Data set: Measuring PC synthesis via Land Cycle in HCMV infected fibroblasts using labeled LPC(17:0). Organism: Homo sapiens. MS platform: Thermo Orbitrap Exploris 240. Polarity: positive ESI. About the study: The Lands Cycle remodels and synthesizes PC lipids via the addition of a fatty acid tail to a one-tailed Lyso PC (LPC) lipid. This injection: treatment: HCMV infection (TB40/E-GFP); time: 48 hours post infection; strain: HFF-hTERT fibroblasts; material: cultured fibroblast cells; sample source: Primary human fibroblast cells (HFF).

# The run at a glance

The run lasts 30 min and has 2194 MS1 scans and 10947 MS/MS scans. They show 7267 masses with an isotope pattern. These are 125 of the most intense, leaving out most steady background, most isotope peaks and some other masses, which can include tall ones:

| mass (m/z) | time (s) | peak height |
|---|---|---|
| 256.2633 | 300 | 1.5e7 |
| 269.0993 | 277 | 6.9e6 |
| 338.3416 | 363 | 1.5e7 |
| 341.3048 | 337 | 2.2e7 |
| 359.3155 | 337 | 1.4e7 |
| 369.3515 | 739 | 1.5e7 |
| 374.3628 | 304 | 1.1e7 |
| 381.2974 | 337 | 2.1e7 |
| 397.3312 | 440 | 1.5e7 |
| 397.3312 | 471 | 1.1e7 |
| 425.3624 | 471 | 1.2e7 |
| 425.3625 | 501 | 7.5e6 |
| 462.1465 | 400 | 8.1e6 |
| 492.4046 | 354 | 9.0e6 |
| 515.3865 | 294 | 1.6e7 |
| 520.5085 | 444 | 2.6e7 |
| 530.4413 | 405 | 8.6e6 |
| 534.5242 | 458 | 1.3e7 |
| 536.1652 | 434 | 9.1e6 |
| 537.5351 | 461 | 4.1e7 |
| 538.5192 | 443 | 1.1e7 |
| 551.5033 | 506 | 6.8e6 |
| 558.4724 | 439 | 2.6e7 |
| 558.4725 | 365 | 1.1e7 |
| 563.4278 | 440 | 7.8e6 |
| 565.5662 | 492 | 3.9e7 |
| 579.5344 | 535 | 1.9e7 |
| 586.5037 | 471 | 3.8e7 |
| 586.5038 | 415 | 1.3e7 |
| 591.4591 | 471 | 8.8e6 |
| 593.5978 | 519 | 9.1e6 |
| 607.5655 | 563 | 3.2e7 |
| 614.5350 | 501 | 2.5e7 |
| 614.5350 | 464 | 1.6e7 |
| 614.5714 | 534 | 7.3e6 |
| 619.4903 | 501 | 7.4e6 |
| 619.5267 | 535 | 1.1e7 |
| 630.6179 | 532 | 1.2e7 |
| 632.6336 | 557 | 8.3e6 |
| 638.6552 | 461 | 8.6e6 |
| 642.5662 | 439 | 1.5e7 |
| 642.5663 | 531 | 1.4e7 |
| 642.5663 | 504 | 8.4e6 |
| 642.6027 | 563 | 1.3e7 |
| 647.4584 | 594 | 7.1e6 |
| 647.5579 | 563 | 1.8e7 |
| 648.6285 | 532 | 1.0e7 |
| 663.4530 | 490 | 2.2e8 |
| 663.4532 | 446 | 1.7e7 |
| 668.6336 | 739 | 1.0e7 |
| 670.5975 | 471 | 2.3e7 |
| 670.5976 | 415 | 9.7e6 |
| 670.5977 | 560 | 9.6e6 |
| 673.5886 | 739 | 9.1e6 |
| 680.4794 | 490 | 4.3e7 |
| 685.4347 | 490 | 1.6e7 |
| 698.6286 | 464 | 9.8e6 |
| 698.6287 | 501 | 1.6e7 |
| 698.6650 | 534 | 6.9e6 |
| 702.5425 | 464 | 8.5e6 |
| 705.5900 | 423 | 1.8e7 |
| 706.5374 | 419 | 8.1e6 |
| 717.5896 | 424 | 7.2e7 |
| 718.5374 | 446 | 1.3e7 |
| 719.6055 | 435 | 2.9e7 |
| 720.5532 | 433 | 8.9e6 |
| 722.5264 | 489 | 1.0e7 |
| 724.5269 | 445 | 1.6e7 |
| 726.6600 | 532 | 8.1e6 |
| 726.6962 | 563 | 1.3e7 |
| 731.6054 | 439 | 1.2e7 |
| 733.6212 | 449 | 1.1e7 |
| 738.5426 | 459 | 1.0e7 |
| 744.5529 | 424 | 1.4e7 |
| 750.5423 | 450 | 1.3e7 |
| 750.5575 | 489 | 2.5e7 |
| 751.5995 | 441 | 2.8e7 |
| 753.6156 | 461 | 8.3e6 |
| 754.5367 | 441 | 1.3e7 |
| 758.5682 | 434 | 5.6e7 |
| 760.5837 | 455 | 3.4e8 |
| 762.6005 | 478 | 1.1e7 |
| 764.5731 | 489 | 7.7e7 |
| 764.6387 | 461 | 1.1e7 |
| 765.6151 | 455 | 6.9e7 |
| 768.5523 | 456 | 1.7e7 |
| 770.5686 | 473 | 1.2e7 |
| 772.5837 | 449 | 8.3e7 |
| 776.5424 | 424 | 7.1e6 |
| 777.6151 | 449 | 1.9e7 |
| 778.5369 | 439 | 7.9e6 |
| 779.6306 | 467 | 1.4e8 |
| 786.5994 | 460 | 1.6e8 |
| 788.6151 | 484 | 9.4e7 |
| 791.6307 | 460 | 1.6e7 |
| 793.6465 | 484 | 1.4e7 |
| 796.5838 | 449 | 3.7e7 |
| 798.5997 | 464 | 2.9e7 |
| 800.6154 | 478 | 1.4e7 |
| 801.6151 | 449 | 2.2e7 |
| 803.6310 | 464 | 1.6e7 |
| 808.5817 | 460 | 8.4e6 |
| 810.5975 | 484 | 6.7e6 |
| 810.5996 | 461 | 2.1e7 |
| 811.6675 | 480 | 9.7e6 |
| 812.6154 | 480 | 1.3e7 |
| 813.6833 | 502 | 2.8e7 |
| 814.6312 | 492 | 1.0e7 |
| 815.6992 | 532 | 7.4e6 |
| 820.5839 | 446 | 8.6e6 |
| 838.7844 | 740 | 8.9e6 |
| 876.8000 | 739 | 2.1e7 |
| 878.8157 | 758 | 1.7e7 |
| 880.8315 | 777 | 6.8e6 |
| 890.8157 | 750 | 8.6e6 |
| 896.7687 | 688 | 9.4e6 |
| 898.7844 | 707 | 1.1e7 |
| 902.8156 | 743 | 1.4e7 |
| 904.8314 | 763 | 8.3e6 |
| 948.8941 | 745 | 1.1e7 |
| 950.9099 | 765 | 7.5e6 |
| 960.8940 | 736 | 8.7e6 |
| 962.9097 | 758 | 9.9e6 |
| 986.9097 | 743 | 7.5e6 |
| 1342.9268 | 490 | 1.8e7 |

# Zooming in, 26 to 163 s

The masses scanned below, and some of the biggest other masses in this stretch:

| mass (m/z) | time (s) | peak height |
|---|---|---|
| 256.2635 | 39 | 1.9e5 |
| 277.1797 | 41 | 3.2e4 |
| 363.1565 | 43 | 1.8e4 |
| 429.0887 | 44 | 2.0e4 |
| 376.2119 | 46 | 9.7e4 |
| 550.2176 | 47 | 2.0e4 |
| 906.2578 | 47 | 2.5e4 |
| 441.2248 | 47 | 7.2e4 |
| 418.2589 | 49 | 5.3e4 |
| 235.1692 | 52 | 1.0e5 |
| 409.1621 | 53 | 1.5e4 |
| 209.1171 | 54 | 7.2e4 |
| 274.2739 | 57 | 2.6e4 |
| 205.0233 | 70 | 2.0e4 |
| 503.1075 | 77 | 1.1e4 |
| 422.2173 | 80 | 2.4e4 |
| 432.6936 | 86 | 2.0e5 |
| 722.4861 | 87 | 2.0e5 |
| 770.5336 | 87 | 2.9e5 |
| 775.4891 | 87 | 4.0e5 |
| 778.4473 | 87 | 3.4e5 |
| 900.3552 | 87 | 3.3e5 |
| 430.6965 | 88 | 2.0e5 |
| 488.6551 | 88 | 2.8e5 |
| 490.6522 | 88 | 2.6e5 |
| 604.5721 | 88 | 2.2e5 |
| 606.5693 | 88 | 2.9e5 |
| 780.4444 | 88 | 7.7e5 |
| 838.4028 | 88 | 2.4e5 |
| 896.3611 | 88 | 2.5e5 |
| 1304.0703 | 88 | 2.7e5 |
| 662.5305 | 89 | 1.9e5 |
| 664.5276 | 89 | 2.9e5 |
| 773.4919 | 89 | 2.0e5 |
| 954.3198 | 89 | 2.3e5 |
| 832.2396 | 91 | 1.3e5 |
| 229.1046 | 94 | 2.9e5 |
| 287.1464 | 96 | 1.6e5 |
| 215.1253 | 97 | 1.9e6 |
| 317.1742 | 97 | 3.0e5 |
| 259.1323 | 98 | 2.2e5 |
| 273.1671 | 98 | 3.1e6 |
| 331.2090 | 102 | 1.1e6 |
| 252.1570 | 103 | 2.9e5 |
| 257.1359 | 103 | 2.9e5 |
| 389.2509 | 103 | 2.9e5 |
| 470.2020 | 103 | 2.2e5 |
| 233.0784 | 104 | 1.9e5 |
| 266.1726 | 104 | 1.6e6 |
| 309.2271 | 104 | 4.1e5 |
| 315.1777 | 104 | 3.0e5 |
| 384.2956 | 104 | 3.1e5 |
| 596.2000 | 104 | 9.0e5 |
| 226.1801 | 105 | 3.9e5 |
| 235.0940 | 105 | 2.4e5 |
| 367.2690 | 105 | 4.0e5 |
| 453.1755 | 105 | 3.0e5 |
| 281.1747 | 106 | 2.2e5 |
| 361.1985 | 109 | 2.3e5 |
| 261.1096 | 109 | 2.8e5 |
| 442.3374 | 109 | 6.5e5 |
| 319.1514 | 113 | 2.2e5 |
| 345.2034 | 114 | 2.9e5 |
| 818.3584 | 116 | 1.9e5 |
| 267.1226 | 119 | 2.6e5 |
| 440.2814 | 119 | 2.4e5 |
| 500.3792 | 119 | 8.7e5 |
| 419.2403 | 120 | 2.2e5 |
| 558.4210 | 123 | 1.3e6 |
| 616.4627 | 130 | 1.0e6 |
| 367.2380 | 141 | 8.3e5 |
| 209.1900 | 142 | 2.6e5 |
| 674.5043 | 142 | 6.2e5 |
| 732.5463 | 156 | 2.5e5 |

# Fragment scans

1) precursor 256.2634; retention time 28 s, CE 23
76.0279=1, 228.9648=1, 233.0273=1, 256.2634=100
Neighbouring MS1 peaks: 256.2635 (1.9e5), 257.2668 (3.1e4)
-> Ion formula probably C16H34NO+.

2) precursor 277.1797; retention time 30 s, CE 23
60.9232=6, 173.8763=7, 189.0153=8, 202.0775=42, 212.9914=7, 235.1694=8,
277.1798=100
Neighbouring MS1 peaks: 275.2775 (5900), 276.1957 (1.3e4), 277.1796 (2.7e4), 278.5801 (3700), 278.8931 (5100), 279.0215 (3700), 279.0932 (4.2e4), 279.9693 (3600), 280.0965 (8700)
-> Ion formula probably C17H25O3+. A better scan would help confirm this.

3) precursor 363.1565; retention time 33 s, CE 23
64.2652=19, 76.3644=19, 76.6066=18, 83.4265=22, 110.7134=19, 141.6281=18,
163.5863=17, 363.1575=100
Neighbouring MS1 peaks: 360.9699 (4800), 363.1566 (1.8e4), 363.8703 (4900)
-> Ion formula probably C21H24NaO4+. Another ion of the same compound would help confirm this. Some main peaks are unassigned, so the spectrum may be mixed.

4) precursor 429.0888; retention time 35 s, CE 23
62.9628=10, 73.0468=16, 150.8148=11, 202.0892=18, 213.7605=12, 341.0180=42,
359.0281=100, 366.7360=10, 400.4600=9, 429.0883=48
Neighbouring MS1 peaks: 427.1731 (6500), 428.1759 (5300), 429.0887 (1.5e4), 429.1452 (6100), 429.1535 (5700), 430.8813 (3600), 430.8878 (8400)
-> Reads as siloxane background ion.

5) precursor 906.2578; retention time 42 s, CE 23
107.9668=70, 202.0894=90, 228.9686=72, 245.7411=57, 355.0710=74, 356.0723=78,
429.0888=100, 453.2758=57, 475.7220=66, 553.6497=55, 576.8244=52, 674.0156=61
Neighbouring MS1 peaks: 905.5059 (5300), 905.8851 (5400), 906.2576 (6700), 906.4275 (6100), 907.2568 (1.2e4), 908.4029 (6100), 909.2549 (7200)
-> Reads as siloxane background ion. A better scan would help confirm this. The spectrum may be mixed.

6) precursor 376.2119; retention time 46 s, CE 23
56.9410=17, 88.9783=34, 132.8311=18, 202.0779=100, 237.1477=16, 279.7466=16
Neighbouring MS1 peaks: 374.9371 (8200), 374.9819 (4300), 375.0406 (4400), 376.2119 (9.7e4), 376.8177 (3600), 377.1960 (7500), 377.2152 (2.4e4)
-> Ion formula probably C21H30NO5+. A better scan would help confirm this.
Peak formulas, by exact mass: 202.0779 C16H10+•; 237.1477 C14H21O3+

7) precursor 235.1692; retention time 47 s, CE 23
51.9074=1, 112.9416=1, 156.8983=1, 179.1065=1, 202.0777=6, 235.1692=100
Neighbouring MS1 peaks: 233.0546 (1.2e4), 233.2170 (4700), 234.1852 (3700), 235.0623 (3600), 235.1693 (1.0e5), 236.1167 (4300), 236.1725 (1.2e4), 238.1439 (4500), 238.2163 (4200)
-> Ion formula probably C15H23O2+. A better scan would help confirm this.

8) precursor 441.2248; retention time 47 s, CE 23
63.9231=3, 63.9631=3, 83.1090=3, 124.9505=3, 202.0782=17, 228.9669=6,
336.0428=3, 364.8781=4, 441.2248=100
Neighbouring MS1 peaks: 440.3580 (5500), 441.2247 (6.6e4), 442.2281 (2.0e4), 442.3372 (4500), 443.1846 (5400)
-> Ion formula probably C24H34NaO6+. Another ion of the same compound would help confirm this.

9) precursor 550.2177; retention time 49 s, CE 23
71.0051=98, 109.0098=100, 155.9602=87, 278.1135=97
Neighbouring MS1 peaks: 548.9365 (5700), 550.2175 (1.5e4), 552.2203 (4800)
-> Ion formula C26H42NNaO4PS2+; adduct and structure open.
Peak formulas, by exact mass: 109.0098 C6H5S+

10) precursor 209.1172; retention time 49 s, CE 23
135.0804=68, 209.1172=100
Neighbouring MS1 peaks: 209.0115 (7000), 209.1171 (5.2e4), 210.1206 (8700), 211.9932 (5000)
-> Ion formula C12H17O3+; adduct and structure open.
Peak formulas, by exact mass: 135.0804 C9H11O+ (loss of C3H6O2); 209.1172 precursor
Candidates for C12H16O3 [M+H]+, with the chance of each: 0.10 ethyl 2-(4-methoxyphenyl)propanoate, CCOC(=O)C(C)c1ccc(OC)cc1; 0.90 none of these

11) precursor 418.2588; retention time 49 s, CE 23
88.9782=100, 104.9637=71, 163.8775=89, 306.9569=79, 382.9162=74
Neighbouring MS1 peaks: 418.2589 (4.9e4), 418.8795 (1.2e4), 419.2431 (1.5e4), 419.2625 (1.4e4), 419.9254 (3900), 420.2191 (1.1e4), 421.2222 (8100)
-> Ion formula probably C24H36NO5+. Another ion of the same compound would help confirm this. Some main peaks are unassigned, so the spectrum may be mixed.

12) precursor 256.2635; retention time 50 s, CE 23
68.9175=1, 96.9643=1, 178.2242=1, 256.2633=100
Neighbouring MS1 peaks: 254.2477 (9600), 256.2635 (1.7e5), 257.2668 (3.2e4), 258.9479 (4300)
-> Ion formula probably C16H34NO+.

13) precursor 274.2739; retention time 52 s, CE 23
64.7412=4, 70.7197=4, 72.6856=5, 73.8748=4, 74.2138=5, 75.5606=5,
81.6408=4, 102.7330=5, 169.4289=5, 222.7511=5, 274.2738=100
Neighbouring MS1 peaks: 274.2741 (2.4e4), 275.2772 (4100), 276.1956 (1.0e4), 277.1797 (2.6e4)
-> Ion formula probably C16H36NO2+. A better scan would help confirm this.

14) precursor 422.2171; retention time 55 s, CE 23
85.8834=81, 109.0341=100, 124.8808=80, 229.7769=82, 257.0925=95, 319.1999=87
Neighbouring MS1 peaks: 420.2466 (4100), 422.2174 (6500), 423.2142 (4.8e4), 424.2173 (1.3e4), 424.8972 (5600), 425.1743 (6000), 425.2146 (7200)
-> Ion formula probably C22H32NO7+. Another ion of the same compound would help confirm this. Some main peaks are unassigned, so the spectrum may be mixed.

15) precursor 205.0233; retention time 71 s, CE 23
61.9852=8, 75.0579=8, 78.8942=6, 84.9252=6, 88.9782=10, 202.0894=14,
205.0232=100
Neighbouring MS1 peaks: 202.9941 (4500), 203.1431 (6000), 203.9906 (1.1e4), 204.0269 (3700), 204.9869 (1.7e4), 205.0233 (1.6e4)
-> Reads as inorganic or metal-containing ion. The spectrum may be mixed.

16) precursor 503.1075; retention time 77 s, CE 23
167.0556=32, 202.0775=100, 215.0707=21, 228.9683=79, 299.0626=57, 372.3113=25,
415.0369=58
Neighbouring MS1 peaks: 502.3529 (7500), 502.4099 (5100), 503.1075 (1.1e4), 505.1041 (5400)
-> Reads as siloxane background ion.

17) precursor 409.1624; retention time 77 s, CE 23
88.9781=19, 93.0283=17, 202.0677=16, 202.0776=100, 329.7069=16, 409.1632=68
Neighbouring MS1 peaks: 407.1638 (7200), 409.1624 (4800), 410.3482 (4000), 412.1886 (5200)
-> Ion formula probably C22H26NaO6+. Another ion of the same compound would help confirm this.
Peak formulas, by exact mass: 202.0776 C16H10+•; 409.1632 precursor

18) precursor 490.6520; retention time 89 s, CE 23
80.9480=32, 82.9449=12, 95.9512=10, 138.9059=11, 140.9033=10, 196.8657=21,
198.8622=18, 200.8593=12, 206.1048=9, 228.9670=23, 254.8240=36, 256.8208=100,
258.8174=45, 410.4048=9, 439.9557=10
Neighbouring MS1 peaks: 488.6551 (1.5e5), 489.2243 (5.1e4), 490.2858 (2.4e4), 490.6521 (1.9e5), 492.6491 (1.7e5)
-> Reads as inorganic or metal-containing ion.

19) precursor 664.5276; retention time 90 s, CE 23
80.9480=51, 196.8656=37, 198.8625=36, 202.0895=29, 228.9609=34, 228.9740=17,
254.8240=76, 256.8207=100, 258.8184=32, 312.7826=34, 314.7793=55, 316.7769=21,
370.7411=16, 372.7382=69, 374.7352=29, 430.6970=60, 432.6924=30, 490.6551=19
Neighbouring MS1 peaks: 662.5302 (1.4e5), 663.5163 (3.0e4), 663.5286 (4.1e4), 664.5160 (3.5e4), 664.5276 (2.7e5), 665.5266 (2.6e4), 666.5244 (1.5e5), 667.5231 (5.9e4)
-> Reads as inorganic or metal-containing ion.

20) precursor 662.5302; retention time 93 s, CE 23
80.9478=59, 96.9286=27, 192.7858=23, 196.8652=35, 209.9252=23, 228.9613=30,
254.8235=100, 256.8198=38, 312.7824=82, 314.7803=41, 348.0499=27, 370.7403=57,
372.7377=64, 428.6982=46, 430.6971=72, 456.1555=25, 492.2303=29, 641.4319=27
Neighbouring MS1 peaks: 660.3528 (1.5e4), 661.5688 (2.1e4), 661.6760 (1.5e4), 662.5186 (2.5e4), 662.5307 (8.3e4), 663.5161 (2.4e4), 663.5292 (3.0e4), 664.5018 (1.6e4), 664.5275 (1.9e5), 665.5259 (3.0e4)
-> Reads as inorganic or metal-containing ion.

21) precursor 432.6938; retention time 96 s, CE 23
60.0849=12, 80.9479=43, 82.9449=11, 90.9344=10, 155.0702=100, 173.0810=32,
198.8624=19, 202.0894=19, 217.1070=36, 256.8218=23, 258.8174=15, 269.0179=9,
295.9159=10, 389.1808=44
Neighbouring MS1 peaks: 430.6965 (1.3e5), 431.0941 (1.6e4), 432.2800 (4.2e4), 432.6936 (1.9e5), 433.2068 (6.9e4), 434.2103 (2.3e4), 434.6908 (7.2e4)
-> Reads as inorganic or metal-containing ion. A better scan would help confirm this.

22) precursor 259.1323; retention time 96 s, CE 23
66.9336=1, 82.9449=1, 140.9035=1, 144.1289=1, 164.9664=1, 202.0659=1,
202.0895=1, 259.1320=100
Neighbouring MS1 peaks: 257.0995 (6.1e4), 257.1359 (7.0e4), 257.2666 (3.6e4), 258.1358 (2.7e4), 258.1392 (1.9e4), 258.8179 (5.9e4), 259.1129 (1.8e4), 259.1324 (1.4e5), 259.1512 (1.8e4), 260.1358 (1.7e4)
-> Ion formula probably C16H19O3+. A better scan would help confirm this.

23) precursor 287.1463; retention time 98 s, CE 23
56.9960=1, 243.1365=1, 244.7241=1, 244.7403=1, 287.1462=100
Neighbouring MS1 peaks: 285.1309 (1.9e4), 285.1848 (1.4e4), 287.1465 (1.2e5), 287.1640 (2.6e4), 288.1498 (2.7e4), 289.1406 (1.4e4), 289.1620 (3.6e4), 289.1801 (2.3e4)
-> Ion formula probably C12H24NaO6+. A better scan would help confirm this.

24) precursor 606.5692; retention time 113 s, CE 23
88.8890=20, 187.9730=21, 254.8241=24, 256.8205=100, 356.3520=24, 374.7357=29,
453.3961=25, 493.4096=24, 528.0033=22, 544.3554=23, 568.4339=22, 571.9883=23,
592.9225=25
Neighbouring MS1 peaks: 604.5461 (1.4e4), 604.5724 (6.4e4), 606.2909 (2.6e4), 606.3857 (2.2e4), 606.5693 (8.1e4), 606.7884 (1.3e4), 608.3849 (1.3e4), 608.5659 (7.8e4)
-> Reads as inorganic or metal-containing ion. A better scan would help confirm this.

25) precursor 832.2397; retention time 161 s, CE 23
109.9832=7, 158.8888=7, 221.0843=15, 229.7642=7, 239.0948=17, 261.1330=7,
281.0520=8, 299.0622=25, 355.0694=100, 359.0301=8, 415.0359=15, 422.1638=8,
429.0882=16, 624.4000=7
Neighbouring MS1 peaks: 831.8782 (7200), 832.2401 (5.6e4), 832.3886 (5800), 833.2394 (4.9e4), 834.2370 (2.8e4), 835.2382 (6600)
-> Reads as siloxane background ion.

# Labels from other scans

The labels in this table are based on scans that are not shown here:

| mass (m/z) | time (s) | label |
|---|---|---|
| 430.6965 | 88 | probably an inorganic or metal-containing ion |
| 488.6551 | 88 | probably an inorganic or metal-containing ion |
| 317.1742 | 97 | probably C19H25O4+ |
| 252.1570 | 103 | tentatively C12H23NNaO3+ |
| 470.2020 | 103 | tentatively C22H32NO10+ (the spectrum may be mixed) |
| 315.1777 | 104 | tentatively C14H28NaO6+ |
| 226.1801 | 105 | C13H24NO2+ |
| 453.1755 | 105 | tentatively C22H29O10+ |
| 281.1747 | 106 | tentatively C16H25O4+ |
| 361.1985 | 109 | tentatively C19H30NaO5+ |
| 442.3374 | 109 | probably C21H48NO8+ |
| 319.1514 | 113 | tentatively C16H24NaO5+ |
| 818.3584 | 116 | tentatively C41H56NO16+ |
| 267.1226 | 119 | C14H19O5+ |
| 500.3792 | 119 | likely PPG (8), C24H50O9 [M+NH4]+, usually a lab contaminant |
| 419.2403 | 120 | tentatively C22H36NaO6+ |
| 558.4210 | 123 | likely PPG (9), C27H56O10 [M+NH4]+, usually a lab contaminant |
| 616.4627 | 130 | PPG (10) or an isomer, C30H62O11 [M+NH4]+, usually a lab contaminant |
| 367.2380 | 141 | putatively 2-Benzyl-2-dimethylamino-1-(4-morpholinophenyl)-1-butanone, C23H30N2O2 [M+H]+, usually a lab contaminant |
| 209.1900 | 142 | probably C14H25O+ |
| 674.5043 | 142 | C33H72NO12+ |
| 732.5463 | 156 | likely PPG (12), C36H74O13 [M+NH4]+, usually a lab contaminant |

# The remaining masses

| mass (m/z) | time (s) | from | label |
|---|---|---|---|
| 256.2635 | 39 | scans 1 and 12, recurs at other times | tentatively C16H34NO+ (perhaps background, or a peak's tail) |
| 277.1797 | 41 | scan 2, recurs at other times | tentatively C17H25O3+ (perhaps background, or a peak's tail) |
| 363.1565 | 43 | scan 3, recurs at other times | tentatively C21H24NaO4+ (the spectrum may be mixed) (perhaps background, or a peak's tail) |
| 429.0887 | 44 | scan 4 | probably a siloxane background ion |
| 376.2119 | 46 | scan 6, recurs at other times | tentatively C21H30NO5+ (perhaps background, or a peak's tail) |
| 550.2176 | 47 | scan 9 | C26H42NNaO4PS2+ |
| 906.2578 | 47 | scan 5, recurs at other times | probably a siloxane background ion (perhaps background, or a peak's tail) |
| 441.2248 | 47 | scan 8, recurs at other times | tentatively C24H34NaO6+ (perhaps background, or a peak's tail) |
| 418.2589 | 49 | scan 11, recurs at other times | tentatively C24H36NO5+ (the spectrum may be mixed) (perhaps background, or a peak's tail) |
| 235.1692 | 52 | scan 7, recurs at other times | tentatively C15H23O2+ (perhaps background, or a peak's tail) |
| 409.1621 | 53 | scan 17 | tentatively C22H26NaO6+ |
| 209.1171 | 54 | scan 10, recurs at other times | C12H17O3+ (perhaps background, or a peak's tail) |
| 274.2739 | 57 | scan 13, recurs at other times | tentatively C16H36NO2+ (perhaps background, or a peak's tail) |
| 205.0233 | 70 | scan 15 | probably an inorganic or metal-containing ion |
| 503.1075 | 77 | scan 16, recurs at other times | probably a siloxane background ion (perhaps background, or a peak's tail) |
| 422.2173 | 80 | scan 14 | tentatively C22H32NO7+ (the spectrum may be mixed) |
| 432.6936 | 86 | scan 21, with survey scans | probably an isotope peak of 430.6965 |
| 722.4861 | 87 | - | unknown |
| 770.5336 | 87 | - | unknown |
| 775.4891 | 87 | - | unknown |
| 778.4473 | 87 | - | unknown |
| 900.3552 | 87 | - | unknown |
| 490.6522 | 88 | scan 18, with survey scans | probably an isotope peak of 488.6551 |
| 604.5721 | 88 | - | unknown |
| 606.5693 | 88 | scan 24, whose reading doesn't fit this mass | unknown |
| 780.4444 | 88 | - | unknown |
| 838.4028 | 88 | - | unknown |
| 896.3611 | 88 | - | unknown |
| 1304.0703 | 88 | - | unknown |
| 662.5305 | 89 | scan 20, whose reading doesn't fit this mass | unknown |
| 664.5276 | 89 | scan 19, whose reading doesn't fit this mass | unknown |
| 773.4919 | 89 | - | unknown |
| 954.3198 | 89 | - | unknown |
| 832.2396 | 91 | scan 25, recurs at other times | probably a siloxane background ion (perhaps background, or a peak's tail) |
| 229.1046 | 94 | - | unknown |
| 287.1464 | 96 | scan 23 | tentatively C12H24NaO6+ |
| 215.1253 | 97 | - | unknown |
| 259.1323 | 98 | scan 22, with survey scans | probably an isotope peak of 257.1359, and not the ion that its scan alone suggests |
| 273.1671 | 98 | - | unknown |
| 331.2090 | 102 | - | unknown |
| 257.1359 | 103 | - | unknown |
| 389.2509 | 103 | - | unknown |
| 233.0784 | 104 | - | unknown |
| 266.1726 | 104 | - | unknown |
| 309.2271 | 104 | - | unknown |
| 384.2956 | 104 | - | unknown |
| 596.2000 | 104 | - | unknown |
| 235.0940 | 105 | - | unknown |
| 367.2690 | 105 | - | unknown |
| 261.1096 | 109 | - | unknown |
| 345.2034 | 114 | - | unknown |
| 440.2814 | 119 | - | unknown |